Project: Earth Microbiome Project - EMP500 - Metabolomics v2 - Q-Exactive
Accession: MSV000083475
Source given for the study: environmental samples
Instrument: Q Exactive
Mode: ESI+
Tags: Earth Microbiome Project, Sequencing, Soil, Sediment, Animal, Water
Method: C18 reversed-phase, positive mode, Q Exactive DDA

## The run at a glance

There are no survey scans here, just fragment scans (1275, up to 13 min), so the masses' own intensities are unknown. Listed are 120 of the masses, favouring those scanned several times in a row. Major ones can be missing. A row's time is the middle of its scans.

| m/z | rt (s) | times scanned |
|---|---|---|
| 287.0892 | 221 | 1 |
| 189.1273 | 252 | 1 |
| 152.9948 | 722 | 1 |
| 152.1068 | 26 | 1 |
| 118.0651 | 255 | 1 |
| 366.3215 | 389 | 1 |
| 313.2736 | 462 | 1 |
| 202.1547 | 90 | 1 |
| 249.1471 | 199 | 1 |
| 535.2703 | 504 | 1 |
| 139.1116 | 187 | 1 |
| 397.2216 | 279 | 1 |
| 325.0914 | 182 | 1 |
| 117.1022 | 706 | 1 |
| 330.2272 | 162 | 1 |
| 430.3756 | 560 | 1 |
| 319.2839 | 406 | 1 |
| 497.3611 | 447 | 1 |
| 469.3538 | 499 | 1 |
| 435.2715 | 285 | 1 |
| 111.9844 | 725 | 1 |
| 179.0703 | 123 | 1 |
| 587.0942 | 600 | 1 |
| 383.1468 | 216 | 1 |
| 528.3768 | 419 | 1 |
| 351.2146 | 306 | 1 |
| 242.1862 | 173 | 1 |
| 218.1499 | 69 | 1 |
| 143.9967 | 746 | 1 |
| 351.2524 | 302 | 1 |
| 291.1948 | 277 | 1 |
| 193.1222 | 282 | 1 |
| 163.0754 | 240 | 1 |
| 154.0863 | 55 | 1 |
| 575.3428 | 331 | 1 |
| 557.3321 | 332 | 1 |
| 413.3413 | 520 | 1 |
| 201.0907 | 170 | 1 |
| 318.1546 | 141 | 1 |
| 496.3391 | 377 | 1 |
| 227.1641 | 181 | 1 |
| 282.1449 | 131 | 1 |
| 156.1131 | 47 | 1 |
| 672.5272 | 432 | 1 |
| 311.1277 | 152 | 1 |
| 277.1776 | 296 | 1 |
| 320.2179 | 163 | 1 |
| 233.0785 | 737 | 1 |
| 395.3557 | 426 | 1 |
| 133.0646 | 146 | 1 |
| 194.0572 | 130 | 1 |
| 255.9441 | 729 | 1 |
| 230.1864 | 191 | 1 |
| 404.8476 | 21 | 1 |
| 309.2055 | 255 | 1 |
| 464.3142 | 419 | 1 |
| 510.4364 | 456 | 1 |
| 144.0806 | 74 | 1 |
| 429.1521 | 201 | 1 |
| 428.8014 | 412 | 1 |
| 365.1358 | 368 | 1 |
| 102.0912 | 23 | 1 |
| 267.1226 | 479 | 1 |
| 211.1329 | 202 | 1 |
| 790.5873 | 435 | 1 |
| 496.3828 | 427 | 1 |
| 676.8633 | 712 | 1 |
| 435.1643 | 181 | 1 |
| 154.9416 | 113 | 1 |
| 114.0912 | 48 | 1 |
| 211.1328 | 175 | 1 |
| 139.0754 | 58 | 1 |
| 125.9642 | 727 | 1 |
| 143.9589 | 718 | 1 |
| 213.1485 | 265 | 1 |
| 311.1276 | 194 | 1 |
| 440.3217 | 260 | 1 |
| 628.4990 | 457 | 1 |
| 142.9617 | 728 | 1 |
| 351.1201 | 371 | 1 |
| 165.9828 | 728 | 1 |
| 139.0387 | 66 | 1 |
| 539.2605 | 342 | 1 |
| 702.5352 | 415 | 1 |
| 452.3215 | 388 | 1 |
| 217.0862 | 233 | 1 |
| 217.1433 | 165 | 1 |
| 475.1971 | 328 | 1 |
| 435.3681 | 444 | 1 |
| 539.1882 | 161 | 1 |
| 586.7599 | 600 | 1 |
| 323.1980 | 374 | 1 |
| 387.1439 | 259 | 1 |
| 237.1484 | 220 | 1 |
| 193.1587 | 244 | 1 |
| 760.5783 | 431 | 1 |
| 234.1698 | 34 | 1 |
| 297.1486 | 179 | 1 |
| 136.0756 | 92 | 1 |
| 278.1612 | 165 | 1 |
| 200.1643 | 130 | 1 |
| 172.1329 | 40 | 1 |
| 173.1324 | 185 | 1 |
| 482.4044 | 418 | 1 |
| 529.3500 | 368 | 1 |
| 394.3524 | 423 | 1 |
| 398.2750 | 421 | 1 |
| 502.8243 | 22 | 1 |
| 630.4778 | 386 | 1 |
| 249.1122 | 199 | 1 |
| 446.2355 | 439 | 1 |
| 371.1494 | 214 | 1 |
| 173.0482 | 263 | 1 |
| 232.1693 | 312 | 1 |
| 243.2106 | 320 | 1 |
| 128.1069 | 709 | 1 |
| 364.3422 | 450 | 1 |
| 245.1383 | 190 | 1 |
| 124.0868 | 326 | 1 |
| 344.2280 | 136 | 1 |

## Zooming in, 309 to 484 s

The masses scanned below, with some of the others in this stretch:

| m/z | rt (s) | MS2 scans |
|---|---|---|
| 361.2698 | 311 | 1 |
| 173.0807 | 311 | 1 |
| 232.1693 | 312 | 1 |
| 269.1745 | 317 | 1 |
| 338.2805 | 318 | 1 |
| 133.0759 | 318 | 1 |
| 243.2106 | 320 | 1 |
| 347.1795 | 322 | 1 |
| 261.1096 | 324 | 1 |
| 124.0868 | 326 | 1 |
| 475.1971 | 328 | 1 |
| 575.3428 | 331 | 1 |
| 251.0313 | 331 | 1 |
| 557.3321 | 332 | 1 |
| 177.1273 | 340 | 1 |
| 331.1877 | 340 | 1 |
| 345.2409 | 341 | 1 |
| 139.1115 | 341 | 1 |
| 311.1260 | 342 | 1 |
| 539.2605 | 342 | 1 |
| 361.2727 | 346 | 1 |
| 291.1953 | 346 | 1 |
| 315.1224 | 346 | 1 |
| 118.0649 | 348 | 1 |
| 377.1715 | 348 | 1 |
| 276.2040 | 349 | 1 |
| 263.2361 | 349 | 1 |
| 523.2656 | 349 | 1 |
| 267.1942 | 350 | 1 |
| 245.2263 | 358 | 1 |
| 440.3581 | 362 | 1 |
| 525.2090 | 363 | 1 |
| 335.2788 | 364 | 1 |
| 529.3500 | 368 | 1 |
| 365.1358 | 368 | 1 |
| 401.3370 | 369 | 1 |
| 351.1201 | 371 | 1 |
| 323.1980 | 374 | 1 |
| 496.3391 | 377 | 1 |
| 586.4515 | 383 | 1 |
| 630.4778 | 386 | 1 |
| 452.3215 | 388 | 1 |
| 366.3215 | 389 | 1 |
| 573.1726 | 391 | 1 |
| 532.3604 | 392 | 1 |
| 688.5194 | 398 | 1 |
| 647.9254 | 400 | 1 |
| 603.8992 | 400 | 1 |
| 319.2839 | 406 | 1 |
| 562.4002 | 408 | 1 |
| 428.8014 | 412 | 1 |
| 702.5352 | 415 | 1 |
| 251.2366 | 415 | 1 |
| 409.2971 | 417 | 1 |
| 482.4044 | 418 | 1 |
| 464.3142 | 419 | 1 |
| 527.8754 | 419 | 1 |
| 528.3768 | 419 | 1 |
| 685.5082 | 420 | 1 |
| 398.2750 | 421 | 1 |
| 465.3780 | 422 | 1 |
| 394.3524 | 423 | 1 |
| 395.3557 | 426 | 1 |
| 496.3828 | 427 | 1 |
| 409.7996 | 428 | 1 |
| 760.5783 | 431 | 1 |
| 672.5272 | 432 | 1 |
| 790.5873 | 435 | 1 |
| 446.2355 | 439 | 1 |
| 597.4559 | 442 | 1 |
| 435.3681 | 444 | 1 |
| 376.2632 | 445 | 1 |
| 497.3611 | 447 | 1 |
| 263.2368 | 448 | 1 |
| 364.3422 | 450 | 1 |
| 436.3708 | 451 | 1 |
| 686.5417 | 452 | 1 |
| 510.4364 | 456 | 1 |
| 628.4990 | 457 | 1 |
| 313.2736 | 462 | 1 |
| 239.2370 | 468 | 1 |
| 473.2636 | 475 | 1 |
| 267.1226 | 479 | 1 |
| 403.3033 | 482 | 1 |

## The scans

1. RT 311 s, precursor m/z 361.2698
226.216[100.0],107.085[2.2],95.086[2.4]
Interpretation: Ranked ion formulas (unconfirmed): C18H37N2O5+, score 0.74. Top candidate: [M+H]+ of C18H36N2O5.

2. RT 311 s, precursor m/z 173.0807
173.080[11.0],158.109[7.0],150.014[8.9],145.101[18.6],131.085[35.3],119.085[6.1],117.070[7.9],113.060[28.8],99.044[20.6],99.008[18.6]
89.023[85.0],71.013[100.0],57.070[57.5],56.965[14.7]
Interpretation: C8H13O4+; most likely C8H12O4 as [M+H]+. No structure assigned.
Peaks:
- 173.080 C8H13O4+ precursor
- 113.060 C6H9O2+ (loss of C2H4O2)
- 99.044 C5H7O2+ (loss of C3H6O2)
- 99.008 C4H3O3+ (loss of C4H10O)
- 89.023 C3H5O3+ (loss of C5H8O)
- 71.013 C3H3O2+ (loss of C5H10O2)
- 57.070 C4H9+ (loss of C4H4O4)

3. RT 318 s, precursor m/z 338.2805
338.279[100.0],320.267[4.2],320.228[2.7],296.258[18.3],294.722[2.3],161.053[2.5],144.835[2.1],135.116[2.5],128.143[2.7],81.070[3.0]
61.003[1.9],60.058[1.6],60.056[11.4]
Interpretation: Tentative composition C19H36N3O2+.
Peaks:
- 338.279 C19H36N3O2+ precursor
- 296.258 C18H34NO2+ (loss of CH2N2)
- 135.116 C10H15+
- 128.143 C8H18N+
- 81.070 C6H9+

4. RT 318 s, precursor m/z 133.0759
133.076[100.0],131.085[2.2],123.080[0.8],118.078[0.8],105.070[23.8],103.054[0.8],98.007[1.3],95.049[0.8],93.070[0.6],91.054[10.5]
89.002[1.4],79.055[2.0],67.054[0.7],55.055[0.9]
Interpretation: The ion is C8H9N2+.

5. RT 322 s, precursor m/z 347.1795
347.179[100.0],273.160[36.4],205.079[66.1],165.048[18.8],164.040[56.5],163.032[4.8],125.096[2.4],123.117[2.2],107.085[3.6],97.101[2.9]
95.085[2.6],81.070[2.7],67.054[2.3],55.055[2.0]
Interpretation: Low-mass fragments fit 107.085 C8H11+. Ranked ion formulas (unconfirmed): C19H27N2O2S+, score 0.13.

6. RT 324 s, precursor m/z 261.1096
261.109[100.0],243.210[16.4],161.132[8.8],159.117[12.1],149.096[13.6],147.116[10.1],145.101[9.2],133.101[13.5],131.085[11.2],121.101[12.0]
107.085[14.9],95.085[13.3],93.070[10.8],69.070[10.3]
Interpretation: C13H18NaO4+; most likely C13H18O4 as [M+Na]+. No structure assigned.
Peaks:
- 261.109 C13H18NaO4+ precursor
- 159.117 C12H15+ (loss of CH3NaO4)
- 149.096 C10H13O+ (loss of C3H5NaO3)
- 147.116 C11H15+ (loss of C2H3NaO4)
- 145.101 C11H13+ (loss of C2H5NaO4)
- 133.101 C10H13+ (loss of C3H5NaO4)
- 131.085 C10H11+ (loss of C3H7NaO4)
- 121.101 C9H13+ (loss of C4H5NaO4)
- 107.085 C8H11+ (loss of C5H7NaO4)
- 95.085 C7H11+ (loss of C6H7NaO4)
- 93.070 C7H9+ (loss of C6H9NaO4)
- 69.070 C5H9+ (loss of C8H9NaO4)

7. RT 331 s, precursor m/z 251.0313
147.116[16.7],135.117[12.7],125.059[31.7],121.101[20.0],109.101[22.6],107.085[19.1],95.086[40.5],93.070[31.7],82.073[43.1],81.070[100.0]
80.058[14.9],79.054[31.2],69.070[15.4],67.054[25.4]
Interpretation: C10H12KO5+; most likely C10H12O5 as [M+K]+. No structure assigned.
Peaks:
- 125.059 C7H9O2+ (loss of C3H3KO3)
- 107.085 C8H11+ (loss of C2HKO5)
- 95.086 C7H11+ (loss of C3HKO5)
- 93.070 C7H9+ (loss of C3H3KO5)
- 81.070 C6H9+ (loss of C4H3KO5)
- 79.054 C6H7+ (loss of C4H5KO5)
- 69.070 C5H9+ (loss of C5H3KO5)
- 67.054 C5H7+ (loss of C5H5KO5)

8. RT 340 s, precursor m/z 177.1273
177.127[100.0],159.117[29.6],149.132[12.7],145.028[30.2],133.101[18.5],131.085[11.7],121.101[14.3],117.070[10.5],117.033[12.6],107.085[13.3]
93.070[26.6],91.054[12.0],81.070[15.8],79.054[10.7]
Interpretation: The ion is C12H17O+.
Peaks:
- 177.127 C12H17O+ precursor
- 159.117 C12H15+ (loss of H2O)
- 149.132 C11H17+ (loss of CO)
- 133.101 C10H13+ (loss of C2H4O)
- 131.085 C10H11+ (loss of C2H6O)
- 121.101 C9H13+ (loss of C3H4O)
- 117.070 C9H9+ (loss of C3H8O)
- 107.085 C8H11+ (loss of C4H6O)
- 93.070 C7H9+ (loss of C5H8O)
- 91.054 C7H7+ (loss of C5H10O)
- 81.070 C6H9+ (loss of C6H8O)
- 79.054 C6H7+ (loss of C6H10O)

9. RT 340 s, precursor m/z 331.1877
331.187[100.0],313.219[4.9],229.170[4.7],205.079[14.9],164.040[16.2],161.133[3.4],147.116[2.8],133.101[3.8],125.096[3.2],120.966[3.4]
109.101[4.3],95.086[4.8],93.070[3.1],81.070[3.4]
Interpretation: Tentative composition C18H28NaO4+. This scan alone may not settle the call.

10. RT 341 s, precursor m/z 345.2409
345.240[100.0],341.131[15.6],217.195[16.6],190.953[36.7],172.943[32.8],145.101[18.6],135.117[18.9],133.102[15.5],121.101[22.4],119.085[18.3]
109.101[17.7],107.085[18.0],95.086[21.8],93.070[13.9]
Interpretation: Tentative composition C20H34NaO3+.
Peaks:
- 345.240 C20H34NaO3+ precursor
- 217.195 C16H25+ (loss of C4H9NaO3)
- 145.101 C11H13+
- 135.117 C10H15+
- 133.102 C10H13+
- 121.101 C9H13+
- 119.085 C9H11+
- 109.101 C8H13+
- 107.085 C8H11+
- 95.086 C7H11+
- 93.070 C7H9+

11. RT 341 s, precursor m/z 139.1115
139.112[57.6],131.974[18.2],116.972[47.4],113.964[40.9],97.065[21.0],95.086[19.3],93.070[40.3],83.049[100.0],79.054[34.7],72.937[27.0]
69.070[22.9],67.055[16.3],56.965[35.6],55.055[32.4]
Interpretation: C9H15O+; most likely C9H14O as [M+H]+. No structure assigned.
Candidates for C9H14O [M+H]+, with the chance of each:
- 2,4-Nonadienal, CCCCC=CC=CC=O 0.30
- 7-methylocta-2,4-dienal, CC(C)CC=CC=CC=O 0.03
- none of these 0.67
Peaks:
- 139.112 C9H15O+ precursor
- 97.065 C6H9O+ (loss of C3H6)
- 95.086 C7H11+ (loss of C2H4O)
- 93.070 C7H9+ (loss of C2H6O)
- 83.049 C5H7O+ (loss of C4H8)
- 79.054 C6H7+ (loss of C3H8O)
- 69.070 C5H9+ (loss of C4H6O)
- 67.055 C5H7+ (loss of C4H8O)
- 55.055 C4H7+ (loss of C5H8O)

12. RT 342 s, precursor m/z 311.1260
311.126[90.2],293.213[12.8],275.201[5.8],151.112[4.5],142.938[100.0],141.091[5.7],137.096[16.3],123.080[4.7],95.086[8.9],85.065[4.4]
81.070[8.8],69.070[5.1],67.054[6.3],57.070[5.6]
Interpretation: Low-mass fragments fit 141.091 C8H13O2+, 137.096 C9H13O+, 95.086 C7H11+, 81.070 C6H9+, 69.070 C5H9+, 67.054 C5H7+, 57.070 C4H9+.

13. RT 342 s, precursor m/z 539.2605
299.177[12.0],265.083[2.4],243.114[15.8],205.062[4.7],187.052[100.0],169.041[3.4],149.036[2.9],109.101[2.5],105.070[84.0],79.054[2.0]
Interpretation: Low-mass fragments fit 105.070 C8H9+. Ranked ion formulas (unconfirmed): C24H44O11P+, score 0.38; C29H40NaO8+, score 0.23.

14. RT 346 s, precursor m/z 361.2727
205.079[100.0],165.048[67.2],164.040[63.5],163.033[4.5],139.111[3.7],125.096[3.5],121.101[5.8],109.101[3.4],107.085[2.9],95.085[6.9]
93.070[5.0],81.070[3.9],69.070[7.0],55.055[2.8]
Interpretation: The ion is C23H37O3+. This scan alone may not settle the call. Much of the strong signal is not assigned to this ion.

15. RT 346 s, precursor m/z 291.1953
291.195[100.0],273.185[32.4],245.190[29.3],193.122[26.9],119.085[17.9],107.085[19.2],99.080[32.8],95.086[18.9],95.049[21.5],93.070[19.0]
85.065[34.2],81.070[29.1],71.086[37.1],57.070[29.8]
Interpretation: A weak lead: FA 18:4;O2, C18H28O4, [M+H-H2O]+.
Peaks:
- 291.195 C18H27O3+ precursor
- 273.185 C18H25O2+ (loss of H2O)
- 245.190 C17H25O+ (loss of CH2O2)
- 193.122 C12H17O2+ (loss of C6H10O)
- 119.085 C9H11+ (loss of C9H16O3)
- 107.085 C8H11+ (loss of C10H16O3)
- 99.080 C6H11O+ (loss of C12H16O2)
- 95.086 C7H11+ (loss of C11H16O3)
- 95.049 C6H7O+ (loss of C12H20O2)
- 93.070 C7H9+ (loss of C11H18O3)
- 85.065 C5H9O+
- 81.070 C6H9+
- 71.086 C5H11+
- 57.070 C4H9+

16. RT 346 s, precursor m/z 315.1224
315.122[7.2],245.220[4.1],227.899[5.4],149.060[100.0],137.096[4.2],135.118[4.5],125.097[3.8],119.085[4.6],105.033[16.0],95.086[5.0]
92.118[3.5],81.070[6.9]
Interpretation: [M+H]+ of C18H18O5, probably Diethylene glycol dibenzoate, O=C(OCCOCCOC(=O)c1ccccc1)c1ccccc1.
Candidates for C18H18O5 [M+H]+, with the chance of each:
- Diethylene glycol dibenzoate, O=C(OCCOCCOC(=O)c1ccccc1)c1ccccc1 0.81
- none of these 0.19
Peaks:
- 315.122 C18H19O5+ precursor
- 149.060 C9H9O2+ (piece *CCOC(=O)c1ccccc1)
- 137.096 C9H13O+ (loss of C9H6O4)
- 119.085 C9H11+ (loss of C9H8O5)
- 105.033 C7H5O+ benzoyl
- 95.086 C7H11+
- 81.070 C6H9+

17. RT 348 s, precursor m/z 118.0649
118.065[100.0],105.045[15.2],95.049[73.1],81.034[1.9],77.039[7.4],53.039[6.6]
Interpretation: Tentative composition C8H8N+.

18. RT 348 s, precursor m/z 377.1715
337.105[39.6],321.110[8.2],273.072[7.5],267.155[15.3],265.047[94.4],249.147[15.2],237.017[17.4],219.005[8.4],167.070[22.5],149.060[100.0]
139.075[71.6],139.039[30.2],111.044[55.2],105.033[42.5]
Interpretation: Low-mass fragments fit 139.075 C8H11O2+, 139.039 C7H7O3+, 111.044 C6H7O2+. Ranked ion formulas (unconfirmed): C17H30O7P+, score 0.12.

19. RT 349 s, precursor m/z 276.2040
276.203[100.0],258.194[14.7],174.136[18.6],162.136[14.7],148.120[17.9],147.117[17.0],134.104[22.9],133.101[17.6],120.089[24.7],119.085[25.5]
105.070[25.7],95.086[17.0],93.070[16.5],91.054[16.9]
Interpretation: The ion is C18H27O2+. Likely class: Fatty Acyls. The selected precursor is its M+1 isotope peak.

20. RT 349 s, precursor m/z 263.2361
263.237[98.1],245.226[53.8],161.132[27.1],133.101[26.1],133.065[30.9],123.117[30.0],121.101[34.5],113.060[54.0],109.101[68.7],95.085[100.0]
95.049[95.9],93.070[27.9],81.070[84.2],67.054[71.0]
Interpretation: The ion is C18H31O+. Likely class: Fatty Acyls.
Peaks:
- 263.237 C18H31O+ precursor
- 245.226 C18H29+ (loss of H2O)
- 161.132 C12H17+ (loss of C6H14O)
- 133.101 C10H13+ (loss of C8H18O)
- 123.117 C9H15+ (loss of C9H16O)
- 121.101 C9H13+ (loss of C9H18O)
- 109.101 C8H13+ (loss of C10H18O)
- 95.085 C7H11+ (loss of C11H20O)
- 95.049 C6H7O+ (loss of C12H24)
- 93.070 C7H9+ (loss of C11H22O)
- 81.070 C6H9+ (loss of C12H22O)
- 67.054 C5H7+ (loss of C13H24O)

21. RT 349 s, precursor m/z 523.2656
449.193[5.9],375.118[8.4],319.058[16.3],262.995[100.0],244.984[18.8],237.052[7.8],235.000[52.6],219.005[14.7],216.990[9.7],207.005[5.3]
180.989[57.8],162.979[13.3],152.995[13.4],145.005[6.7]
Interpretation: Tentative composition C24H44O10P+.
Candidates for C24H43O10P [M+H]+, with the chance of each:
- CCCCOC(=O)CC(C(=O)OCCCC)P(=O)(O)C(CC(=O)OCCCC)C(=O)OCCCC (in silico) 0.22
- none of these 0.78
Peaks:
- 449.193 C20H34O9P+ (loss of C4H10O)
- 262.995 C8H8O8P+
- 244.984 C8H6O7P+
- 237.052 C8H14O6P+
- 235.000 C7H8O7P+
- 219.005 C7H8O6P+
- 216.990 C7H6O6P+
- 207.005 C6H8O6P+
- 180.989 C4H6O6P+
- 162.979 C4H4O5P+
- 152.995 C3H6O5P+
- 145.005 C5H6O3P+

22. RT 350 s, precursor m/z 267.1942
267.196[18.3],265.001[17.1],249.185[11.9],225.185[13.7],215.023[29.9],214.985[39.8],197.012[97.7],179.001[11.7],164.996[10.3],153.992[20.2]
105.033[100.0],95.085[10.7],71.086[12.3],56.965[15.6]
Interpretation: Tentative composition C16H27O3+. This scan alone may not settle the call. Much of the strong signal is not assigned to this ion.

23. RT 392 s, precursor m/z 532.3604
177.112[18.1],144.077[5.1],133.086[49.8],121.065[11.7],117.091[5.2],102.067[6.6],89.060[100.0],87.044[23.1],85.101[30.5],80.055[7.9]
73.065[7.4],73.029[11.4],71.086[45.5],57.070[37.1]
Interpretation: Low-mass fragments fit 144.077 C5H10N3O2+, 133.086 C6H13O3+, 121.065 C8H9O+, 117.091 C6H13O2+, 89.060 C4H9O2+, 87.044 C4H7O2+, 85.101 C6H13+, 73.065 C4H9O+, 73.029 C3H5O2+, 71.086 C5H11+, 57.070 C4H9+. Commonly read as 133.086 (polyethylene glycol unit), 89.060 (polyethylene glycol unit), though other structures fit. Ranked ion formulas (unconfirmed): C29H51NNaO6+, score 0.13.

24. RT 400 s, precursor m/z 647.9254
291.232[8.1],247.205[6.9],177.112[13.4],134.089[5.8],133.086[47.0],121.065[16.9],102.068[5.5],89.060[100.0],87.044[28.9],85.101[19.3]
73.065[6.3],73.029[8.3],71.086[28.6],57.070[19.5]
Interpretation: Low-mass fragments fit 133.086 C6H13O3+, 121.065 C8H9O+, 89.060 C4H9O2+, 87.044 C4H7O2+, 85.101 C6H13+, 73.065 C4H9O+, 73.029 C3H5O2+, 71.086 C5H11+, 57.070 C4H9+. Commonly read as 133.086 (polyethylene glycol unit), 89.060 (polyethylene glycol unit), though other structures fit.

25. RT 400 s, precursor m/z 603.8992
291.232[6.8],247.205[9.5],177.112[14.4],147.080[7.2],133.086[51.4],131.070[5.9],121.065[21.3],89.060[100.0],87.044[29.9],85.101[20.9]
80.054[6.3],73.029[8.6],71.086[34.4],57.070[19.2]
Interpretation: Low-mass fragments fit 133.086 C6H13O3+, 131.070 C6H11O3+, 121.065 C8H9O+, 89.060 C4H9O2+, 87.044 C4H7O2+, 85.101 C6H13+, 73.029 C3H5O2+, 71.086 C5H11+, 57.070 C4H9+. Commonly read as 133.086 (polyethylene glycol unit), 89.060 (polyethylene glycol unit), though other structures fit.

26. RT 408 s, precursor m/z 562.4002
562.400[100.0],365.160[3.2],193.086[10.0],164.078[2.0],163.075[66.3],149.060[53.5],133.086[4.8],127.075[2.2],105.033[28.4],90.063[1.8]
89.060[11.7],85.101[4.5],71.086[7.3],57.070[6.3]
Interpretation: Low-mass fragments fit 133.086 C6H13O3+, 89.060 C4H9O2+, 85.101 C6H13+, 71.086 C5H11+, 57.070 C4H9+. Commonly read as 89.060 (polyethylene glycol unit), though other structures fit. Ranked ion formulas (unconfirmed): C35H52N3O3+, score 0.45.

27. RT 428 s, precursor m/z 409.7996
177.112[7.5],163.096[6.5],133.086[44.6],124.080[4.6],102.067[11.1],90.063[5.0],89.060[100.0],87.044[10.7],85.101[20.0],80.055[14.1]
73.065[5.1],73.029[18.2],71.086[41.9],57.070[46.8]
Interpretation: Low-mass fragments fit 163.096 C7H15O4+, 133.086 C6H13O3+, 89.060 C4H9O2+, 87.044 C4H7O2+, 85.101 C6H13+, 73.065 C4H9O+, 73.029 C3H5O2+, 71.086 C5H11+, 57.070 C4H9+. Commonly read as 133.086 (polyethylene glycol unit), 89.060 (polyethylene glycol unit), though other structures fit.

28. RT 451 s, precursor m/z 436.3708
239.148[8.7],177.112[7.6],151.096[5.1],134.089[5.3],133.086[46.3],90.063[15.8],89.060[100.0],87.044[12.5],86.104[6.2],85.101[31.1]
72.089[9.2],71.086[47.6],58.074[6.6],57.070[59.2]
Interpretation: C24H51O6+; most likely C24H50O6 as [M+H]+. No structure assigned. The selected precursor is its M+1 isotope peak.

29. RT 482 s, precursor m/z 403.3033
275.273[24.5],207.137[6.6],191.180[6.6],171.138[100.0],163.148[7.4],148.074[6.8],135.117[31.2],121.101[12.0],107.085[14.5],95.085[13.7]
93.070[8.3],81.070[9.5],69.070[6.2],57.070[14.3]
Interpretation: C22H43O6+; most likely C22H42O6 as [M+H]+. No structure assigned.
Candidates for C22H42O6 [M+H]+, with the chance of each:
- Triethylene glycol bis(2-ethylhexanoate), CCCCC(CC)C(=O)OCCOCCOCCOC(=O)C(CC)CCCC 0.24
- Span 40, CCCCCCCCCCCCCCCC(=O)OCC(O)C1OCC(O)C1O 0.08
- CCCCC(CC)C(=O)OC(C)OCCOC(C)OC(=O)C(CC)CCCC 0.04
- none of these 0.64
Peaks:
- 275.273 C20H35+
- 191.180 C14H23+
- 171.138 C10H19O2+
- 163.148 C12H19+
- 135.117 C10H15+
- 121.101 C9H13+
- 107.085 C8H11+
- 95.085 C7H11+
- 93.070 C7H9+
- 81.070 C6H9+
- 69.070 C5H9+
- 57.070 C4H9+

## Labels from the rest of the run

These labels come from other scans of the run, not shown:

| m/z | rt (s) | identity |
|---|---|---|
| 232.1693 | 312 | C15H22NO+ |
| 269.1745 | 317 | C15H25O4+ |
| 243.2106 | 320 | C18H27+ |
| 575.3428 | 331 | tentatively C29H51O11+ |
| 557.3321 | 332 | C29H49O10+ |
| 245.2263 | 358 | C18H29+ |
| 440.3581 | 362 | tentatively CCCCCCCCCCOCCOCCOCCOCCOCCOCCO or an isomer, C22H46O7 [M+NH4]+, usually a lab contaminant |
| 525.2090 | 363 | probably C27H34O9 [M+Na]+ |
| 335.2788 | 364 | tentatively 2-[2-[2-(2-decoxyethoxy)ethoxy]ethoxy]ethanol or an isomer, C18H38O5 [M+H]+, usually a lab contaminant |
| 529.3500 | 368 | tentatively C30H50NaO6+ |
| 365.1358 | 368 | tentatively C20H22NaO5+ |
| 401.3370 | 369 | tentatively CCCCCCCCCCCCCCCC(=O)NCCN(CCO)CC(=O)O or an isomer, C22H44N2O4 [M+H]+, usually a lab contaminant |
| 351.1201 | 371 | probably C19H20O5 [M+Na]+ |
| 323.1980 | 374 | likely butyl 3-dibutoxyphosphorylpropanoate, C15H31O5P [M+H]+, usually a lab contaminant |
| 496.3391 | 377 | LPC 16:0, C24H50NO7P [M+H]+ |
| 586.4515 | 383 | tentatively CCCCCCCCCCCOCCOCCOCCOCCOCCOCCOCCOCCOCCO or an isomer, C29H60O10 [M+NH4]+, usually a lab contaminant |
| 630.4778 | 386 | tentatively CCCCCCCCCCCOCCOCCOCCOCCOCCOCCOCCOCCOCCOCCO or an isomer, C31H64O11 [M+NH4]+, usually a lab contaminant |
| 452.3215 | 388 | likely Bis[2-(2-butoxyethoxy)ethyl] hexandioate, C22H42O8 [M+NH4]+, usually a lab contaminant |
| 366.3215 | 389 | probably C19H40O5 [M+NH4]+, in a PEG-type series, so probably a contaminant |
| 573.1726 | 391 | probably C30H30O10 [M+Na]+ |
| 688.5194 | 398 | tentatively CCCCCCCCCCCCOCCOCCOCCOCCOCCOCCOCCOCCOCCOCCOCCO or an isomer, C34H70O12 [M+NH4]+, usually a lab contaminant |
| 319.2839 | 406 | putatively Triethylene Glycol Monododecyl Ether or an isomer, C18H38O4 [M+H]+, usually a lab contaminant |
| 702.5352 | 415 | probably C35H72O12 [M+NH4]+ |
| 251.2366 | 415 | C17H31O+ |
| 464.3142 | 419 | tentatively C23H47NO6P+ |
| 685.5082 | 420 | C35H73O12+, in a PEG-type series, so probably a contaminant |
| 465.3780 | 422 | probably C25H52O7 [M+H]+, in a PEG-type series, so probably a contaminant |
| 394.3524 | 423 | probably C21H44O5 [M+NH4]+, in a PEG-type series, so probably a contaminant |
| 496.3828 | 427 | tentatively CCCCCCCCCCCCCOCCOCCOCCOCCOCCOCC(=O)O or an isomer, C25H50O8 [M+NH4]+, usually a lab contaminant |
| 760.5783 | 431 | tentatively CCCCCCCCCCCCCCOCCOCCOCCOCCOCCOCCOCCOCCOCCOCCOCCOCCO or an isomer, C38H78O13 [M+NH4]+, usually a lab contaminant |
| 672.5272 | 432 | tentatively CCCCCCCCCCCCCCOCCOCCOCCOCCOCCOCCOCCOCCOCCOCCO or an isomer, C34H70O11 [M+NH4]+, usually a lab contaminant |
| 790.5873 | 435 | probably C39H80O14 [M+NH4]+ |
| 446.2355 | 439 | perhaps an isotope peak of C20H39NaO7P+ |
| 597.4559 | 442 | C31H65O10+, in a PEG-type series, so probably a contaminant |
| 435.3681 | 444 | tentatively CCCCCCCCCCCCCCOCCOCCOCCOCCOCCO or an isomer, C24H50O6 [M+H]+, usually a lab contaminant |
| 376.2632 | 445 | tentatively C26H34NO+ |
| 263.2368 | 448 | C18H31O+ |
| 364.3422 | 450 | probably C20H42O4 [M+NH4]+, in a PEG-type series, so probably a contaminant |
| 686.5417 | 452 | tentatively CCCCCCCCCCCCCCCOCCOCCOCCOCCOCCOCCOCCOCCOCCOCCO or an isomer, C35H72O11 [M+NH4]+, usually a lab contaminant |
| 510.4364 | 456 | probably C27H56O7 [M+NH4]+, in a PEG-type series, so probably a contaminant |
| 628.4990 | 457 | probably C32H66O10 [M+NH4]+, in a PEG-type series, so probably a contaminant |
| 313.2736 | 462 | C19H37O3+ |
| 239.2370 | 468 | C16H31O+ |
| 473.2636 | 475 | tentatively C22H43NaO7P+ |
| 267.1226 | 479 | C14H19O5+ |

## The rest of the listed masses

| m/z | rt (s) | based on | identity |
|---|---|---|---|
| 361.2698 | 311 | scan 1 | not assigned |
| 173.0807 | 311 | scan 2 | probably C8H12O4 [M+H]+ |
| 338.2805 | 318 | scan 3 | tentatively C19H36N3O2+ |
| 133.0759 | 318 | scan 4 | probably C8H9N2+ |
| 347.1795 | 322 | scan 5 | not assigned |
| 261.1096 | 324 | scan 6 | probably C13H18O4 [M+Na]+ |
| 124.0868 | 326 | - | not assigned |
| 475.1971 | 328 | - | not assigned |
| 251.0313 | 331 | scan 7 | probably C10H12O5 [M+K]+ |
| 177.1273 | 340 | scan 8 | C12H17O+ |
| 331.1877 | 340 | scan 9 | tentatively C18H28NaO4+ |
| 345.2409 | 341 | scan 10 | tentatively C20H34NaO3+ |
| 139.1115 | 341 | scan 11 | probably C9H14O [M+H]+ |
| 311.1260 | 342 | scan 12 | not assigned |
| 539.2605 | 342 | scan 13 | not assigned |
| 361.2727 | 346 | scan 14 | probably C23H37O3+ (the spectrum may be mixed) |
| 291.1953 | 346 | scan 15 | tentatively FA 18:4;O2, C18H28O4 [M+H-H2O]+ |
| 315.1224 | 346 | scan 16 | likely Diethylene glycol dibenzoate, C18H18O5 [M+H]+, usually a lab contaminant |
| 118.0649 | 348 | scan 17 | tentatively C8H8N+ |
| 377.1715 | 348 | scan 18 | not assigned |
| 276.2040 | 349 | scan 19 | perhaps an isotope peak of C18H27O2+ |
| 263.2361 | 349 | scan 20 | C18H31O+ |
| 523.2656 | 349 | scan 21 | tentatively C24H44O10P+ |
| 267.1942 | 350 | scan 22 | tentatively C16H27O3+ (the spectrum may be mixed) |
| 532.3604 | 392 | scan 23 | not assigned |
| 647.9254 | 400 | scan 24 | not assigned |
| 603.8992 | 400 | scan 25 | not assigned |
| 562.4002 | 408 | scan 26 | not assigned |
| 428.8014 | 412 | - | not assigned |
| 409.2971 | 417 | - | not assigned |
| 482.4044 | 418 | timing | probably [M+NH4]+ of the molecule that gives 465.3780 (C25H52O7), in a PEG-type series, so probably a contaminant |
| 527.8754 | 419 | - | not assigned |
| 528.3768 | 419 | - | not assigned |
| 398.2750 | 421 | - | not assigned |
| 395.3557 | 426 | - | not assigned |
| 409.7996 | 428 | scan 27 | not assigned |
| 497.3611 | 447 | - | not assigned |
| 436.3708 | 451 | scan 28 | perhaps an isotope peak of C24H51O6+ |
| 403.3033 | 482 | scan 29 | probably C22H42O6 [M+H]+ |

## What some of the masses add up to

- At 422 s, 2 masses probably come from one molecule, C25H52O7, in a PEG-type series, so probably a contaminant: 465.3780 [M+H]+ and 482.4044 [M+NH4]+.